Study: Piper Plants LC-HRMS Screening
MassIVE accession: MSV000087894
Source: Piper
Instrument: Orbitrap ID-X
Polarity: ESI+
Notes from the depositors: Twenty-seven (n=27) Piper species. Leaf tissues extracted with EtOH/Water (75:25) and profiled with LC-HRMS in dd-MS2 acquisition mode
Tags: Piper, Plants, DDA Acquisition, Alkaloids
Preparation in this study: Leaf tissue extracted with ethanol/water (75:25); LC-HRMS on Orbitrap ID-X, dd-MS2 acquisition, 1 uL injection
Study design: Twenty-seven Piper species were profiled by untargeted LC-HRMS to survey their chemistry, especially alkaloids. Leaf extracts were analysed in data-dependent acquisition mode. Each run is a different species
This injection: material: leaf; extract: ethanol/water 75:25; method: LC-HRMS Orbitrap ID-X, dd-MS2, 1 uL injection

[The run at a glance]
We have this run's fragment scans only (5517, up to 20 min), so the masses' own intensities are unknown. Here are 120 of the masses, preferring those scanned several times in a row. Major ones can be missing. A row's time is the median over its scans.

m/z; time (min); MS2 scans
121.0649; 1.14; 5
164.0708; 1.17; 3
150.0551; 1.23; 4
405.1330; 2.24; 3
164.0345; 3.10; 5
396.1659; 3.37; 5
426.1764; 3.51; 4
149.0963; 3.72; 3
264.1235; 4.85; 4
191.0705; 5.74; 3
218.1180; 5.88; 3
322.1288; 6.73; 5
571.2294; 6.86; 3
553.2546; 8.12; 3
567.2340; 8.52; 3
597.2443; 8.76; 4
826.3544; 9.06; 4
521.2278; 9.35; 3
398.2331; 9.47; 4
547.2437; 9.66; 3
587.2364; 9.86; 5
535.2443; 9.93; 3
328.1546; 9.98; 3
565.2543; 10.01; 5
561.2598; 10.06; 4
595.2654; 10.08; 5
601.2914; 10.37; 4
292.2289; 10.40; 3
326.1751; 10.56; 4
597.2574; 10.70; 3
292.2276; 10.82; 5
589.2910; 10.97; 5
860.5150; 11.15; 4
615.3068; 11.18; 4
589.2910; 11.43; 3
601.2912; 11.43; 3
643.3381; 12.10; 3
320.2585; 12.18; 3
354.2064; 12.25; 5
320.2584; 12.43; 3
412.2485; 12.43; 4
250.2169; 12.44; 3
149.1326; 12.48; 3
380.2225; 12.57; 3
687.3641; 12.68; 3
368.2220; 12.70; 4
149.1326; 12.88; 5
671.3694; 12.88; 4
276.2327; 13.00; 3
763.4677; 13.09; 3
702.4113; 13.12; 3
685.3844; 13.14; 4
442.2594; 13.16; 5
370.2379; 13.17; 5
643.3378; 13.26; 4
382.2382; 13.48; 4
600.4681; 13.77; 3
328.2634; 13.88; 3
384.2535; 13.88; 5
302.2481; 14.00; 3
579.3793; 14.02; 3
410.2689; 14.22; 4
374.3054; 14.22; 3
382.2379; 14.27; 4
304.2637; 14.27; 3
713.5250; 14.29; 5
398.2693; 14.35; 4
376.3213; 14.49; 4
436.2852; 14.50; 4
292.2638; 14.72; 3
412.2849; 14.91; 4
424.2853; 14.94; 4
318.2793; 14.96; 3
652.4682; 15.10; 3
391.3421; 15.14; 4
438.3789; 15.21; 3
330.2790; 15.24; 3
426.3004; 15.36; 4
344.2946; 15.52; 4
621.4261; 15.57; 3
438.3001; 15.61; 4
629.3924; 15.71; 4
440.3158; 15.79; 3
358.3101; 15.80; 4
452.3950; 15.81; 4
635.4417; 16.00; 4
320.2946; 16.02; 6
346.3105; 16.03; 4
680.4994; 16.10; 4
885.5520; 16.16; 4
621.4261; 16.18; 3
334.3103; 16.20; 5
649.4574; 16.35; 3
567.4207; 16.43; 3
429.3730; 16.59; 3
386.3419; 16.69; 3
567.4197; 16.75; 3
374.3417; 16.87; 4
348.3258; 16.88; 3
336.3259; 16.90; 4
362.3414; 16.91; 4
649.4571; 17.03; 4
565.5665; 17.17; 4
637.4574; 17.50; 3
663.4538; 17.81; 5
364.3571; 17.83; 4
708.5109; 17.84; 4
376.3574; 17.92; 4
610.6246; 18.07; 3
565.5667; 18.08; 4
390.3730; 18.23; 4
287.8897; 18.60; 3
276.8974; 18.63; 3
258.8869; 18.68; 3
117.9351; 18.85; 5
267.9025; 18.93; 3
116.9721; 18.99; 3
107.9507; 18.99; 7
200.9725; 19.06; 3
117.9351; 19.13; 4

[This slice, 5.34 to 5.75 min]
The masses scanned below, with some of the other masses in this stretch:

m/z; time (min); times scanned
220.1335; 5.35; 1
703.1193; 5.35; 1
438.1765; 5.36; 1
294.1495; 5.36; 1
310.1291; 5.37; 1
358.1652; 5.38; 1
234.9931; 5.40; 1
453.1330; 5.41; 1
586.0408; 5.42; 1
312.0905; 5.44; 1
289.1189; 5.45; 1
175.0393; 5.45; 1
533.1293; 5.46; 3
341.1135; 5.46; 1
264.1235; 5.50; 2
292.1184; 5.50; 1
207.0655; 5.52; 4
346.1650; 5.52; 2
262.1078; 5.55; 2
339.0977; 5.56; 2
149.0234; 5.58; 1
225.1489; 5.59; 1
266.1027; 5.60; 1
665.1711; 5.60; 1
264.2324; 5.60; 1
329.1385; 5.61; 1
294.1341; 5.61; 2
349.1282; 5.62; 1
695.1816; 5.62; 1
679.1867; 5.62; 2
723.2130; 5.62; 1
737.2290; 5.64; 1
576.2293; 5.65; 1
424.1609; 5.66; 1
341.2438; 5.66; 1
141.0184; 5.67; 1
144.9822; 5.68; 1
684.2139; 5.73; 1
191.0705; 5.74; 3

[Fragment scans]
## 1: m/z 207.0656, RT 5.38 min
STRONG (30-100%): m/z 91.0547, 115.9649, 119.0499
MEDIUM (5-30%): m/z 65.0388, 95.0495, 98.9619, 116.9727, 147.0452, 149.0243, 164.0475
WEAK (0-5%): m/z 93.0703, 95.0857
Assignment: Fragment formulas: 119.0499 C8H7O+, 91.0547 C7H7+. The ion is C11H11O4+.

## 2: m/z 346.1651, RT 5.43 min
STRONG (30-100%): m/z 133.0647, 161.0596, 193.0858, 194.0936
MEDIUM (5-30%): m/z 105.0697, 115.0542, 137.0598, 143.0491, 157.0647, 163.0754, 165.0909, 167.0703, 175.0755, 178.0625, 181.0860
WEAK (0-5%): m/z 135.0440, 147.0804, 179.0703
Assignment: Assigned product ions: 193.0858 C11H13O3+, 161.0596 C10H9O2+, 133.0647 C9H9O+, 105.0697 C8H9+. The ion is C19H24NO5+.

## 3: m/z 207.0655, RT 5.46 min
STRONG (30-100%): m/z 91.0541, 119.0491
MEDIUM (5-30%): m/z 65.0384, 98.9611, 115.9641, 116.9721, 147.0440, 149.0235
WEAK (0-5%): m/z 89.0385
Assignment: Assigned product ions: 119.0491 C8H7O+, 91.0541 C7H7+. The ion is C11H11O4+.

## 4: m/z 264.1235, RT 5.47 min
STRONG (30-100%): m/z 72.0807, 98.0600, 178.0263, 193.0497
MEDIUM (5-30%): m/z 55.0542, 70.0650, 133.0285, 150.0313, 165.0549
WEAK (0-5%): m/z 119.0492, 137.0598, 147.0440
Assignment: Fragments: 193.0497 C10H9O4+, 98.0600 C5H8NO+. Likely formula C14H17NO4 ([M+H]+, ion C14H18NO4+).

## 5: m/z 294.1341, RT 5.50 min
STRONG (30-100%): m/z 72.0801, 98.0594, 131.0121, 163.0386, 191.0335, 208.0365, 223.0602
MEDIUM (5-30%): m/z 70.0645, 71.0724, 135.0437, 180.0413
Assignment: Assigned product ions: 223.0602 C11H11O5+, 98.0594 C5H8NO+, 72.0801 C4H10N+. The ion is C15H20NO5+.

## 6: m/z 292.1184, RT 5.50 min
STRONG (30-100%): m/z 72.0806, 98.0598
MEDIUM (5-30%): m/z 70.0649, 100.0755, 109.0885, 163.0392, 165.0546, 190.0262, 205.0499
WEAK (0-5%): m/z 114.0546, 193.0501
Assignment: Peaks explained: 205.0499 C11H9O4+, 165.0546 C9H9O3+, 100.0755 C5H10NO+, 98.0598 C5H8NO+, 72.0806 C4H10N+, 70.0649 C4H8N+. Likely formula C15H17NO5 ([M+H]+, ion C15H18NO5+).
Chance of each structure for C15H17NO5 [M+H]+:
- 12% COc1cc(C2OC2C(=O)N2CCCC2)cc2c1OCO2 (in silico)
- 88% none of these

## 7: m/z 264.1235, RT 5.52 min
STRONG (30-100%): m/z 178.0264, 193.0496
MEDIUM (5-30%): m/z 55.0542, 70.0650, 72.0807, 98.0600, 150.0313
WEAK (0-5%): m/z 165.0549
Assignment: Peaks explained: 193.0496 C10H9O4+, 98.0600 C5H8NO+, 72.0807 C4H10N+. Likely formula C14H17NO4 ([M+H]+, ion C14H18NO4+). Class: Cinnamic acids and derivatives.

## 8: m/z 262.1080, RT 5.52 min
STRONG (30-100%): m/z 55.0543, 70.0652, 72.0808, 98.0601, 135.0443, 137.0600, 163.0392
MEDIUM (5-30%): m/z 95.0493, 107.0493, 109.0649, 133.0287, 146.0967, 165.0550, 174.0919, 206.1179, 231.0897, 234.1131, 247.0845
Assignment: Fragment formulas: 163.0392 C9H7O3+, 98.0601 C5H8NO+, 70.0652 C4H8N+, 55.0543 C4H7+. The ion is C14H16NO4+.

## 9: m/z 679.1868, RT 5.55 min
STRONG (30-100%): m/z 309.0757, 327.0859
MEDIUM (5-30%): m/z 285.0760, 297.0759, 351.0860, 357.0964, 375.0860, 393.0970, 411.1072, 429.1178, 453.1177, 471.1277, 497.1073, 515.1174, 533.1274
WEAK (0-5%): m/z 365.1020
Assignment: Fragment formulas: 453.1177 C24H21O9+, 393.0970 C22H17O7+, 351.0860 C20H15O6+, 327.0859 C18H15O6+, 309.0757 C18H13O5+, 297.0759 C17H13O5+. Likely formula C31H34O17 ([M+H]+, ion C31H35O17+). Class: Flavonoids.

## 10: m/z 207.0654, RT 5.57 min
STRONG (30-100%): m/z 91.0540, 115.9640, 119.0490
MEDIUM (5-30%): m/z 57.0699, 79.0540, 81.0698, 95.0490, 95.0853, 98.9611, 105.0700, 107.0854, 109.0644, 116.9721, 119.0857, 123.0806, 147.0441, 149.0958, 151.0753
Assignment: Fragments: 147.0441 C9H7O2+, 119.0490 C8H7O+, 107.0854 C8H11+, 91.0540 C7H7+. The ion is C11H11O4+.

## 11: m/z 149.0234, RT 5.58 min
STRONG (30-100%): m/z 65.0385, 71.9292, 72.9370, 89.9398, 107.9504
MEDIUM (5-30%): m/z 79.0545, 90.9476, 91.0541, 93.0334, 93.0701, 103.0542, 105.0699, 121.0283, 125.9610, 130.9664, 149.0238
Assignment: Likely inorganic or metal-containing ion.

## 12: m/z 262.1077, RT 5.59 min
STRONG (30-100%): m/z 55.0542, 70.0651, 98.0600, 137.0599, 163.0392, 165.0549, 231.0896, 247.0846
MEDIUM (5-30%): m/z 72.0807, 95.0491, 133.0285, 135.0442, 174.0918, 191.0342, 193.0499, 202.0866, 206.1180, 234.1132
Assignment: Fragments: 163.0392 C9H7O3+, 98.0600 C5H8NO+, 70.0651 C4H8N+. The ion is C14H16NO4+.

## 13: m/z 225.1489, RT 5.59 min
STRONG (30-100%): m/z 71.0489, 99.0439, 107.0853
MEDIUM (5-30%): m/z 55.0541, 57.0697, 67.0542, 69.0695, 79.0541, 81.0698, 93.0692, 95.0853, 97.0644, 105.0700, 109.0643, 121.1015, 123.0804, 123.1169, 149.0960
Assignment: The ion is C13H21O3+. This ion alone may not settle the call.

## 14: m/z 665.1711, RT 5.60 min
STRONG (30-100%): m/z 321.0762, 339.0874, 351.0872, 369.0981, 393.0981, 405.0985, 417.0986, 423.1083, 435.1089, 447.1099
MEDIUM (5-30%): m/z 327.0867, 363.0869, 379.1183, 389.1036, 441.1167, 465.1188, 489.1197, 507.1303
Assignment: Assigned ions: 435.1089 C24H19O8+, 423.1083 C23H19O8+, 393.0981 C22H17O7+, 369.0981 C20H17O7+, 351.0872 C20H15O6+, 321.0762 C19H13O5+. Likely formula C30H32O17 ([M+H]+, ion C30H33O17+).

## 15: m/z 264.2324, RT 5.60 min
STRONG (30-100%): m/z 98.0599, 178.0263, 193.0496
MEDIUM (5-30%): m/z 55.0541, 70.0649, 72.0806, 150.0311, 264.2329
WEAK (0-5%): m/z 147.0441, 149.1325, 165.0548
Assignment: The ion is C17H30NO+. This scan alone may not settle the call. Some main peaks are unassigned, so the spectrum may be mixed.

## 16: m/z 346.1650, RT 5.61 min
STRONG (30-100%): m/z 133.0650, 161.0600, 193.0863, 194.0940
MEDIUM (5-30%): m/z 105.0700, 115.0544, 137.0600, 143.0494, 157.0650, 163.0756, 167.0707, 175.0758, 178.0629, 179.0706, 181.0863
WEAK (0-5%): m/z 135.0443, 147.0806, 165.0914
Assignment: The ion is C19H24NO5+.

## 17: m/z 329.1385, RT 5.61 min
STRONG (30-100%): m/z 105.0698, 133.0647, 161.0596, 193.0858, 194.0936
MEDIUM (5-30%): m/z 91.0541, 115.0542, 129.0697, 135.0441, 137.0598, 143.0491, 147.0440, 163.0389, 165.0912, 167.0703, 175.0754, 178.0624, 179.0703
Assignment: Assigned product ions: 133.0647 C9H9O+, 105.0698 C8H9+. The ion is C19H21O5+.

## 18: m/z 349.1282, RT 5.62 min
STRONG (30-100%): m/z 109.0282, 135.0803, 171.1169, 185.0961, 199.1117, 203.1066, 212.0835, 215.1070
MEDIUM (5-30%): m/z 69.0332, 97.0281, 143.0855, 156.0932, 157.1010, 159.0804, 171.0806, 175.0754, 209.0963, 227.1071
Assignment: Assigned ions: 203.1066 C13H15O2+, 199.1117 C14H15O+, 135.0803 C9H11O+, 109.0282 C6H5O2+. The ion is C18H21O7+.

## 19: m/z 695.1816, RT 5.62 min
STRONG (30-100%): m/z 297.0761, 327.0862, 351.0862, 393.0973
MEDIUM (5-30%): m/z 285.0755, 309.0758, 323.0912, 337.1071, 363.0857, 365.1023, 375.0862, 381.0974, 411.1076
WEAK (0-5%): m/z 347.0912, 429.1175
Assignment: Assigned ions: 411.1076 C22H19O8+, 393.0973 C22H17O7+, 375.0862 C22H15O6+, 351.0862 C20H15O6+, 327.0862 C18H15O6+, 297.0761 C17H13O5+. Likely formula C31H34O18 ([M+H]+, ion C31H35O18+).

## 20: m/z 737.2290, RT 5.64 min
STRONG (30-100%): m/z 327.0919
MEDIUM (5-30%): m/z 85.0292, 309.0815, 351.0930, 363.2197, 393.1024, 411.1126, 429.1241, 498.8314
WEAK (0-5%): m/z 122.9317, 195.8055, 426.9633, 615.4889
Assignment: Peaks explained: 327.0919 C11H19O11+, 309.0815 C11H17O10+. Tentative composition C34H41O18+.

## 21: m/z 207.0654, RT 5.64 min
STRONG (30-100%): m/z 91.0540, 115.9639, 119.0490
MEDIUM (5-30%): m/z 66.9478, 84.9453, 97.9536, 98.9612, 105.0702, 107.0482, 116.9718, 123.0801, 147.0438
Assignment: Assigned ions: 119.0490 C8H7O+, 91.0540 C7H7+. The ion is C11H11O4+.

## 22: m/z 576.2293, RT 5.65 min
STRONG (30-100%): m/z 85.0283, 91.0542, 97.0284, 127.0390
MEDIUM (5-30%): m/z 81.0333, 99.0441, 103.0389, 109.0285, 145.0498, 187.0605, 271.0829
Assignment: Likely formula C25H34O14 ([M+NH4]+, ion C25H38NO14+).

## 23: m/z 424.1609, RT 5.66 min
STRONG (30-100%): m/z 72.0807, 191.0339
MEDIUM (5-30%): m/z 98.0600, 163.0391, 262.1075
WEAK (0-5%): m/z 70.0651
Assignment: Assigned ions: 191.0339 C10H7O4+, 98.0600 C5H8NO+, 72.0807 C4H10N+. The ion is C20H26NO9+.

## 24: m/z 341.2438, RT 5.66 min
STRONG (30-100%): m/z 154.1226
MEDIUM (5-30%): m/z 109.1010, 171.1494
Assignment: Fragments: 171.1494 C9H19N2O+, 154.1226 C9H16NO+, 109.1010 C8H13+. Likely formula C18H32N2O4 ([M+H]+, ion C18H33N2O4+).

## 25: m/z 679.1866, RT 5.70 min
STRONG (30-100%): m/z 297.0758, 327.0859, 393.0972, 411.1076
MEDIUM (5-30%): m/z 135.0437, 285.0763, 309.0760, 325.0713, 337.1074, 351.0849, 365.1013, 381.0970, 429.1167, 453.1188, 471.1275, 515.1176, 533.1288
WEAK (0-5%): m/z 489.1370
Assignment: Fragment formulas: 533.1288 C25H25O13+, 411.1076 C22H19O8+, 393.0972 C22H17O7+, 381.0970 C21H17O7+, 327.0859 C18H15O6+, 297.0758 C17H13O5+. Likely formula C31H34O17 ([M+H]+, ion C31H35O17+).

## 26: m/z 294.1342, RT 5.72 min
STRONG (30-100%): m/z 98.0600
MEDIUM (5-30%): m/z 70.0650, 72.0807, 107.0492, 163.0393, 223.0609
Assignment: Fragment formulas: 98.0600 C5H8NO+, 70.0650 C4H8N+. Likely formula C15H19NO5 ([M+H]+, ion C15H20NO5+).

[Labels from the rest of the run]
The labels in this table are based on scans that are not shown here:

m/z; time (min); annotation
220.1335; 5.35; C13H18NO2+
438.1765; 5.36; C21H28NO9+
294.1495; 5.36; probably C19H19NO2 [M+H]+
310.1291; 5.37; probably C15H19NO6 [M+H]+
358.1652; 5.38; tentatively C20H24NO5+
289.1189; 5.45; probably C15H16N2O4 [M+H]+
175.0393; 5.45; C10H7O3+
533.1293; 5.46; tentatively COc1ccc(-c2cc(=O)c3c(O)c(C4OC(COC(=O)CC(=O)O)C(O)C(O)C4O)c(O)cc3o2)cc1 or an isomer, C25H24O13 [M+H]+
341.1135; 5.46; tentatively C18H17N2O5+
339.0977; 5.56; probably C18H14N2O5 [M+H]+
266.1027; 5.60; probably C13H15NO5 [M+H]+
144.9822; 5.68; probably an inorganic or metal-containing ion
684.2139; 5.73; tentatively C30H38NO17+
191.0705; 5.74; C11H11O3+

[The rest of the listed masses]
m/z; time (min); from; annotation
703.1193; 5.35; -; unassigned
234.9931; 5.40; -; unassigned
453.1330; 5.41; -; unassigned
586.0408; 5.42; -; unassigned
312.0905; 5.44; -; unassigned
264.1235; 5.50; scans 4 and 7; probably C14H17NO4 [M+H]+
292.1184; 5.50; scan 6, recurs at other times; probably C15H17NO5 [M+H]+ (perhaps background, or a peak's tail)
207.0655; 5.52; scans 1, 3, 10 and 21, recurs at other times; C11H11O4+ (perhaps background, or a peak's tail)
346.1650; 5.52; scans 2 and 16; C19H24NO5+
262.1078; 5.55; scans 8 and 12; C14H16NO4+
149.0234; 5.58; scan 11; probably an inorganic or metal-containing ion
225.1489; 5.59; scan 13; probably C13H21O3+
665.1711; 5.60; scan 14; probably C30H32O17 [M+H]+
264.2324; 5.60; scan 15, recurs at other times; probably C17H30NO+ (the spectrum may be mixed) (perhaps background, or a peak's tail)
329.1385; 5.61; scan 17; C19H21O5+
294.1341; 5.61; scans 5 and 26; probably C15H19NO5 [M+H]+
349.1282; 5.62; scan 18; C18H21O7+
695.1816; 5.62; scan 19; probably C31H34O18 [M+H]+
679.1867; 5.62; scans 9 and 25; probably C31H34O17 [M+H]+
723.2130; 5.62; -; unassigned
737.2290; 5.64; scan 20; tentatively C34H41O18+
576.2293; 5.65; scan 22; probably C25H34O14 [M+NH4]+
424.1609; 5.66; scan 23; C20H26NO9+
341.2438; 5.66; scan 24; probably C18H32N2O4 [M+H]+
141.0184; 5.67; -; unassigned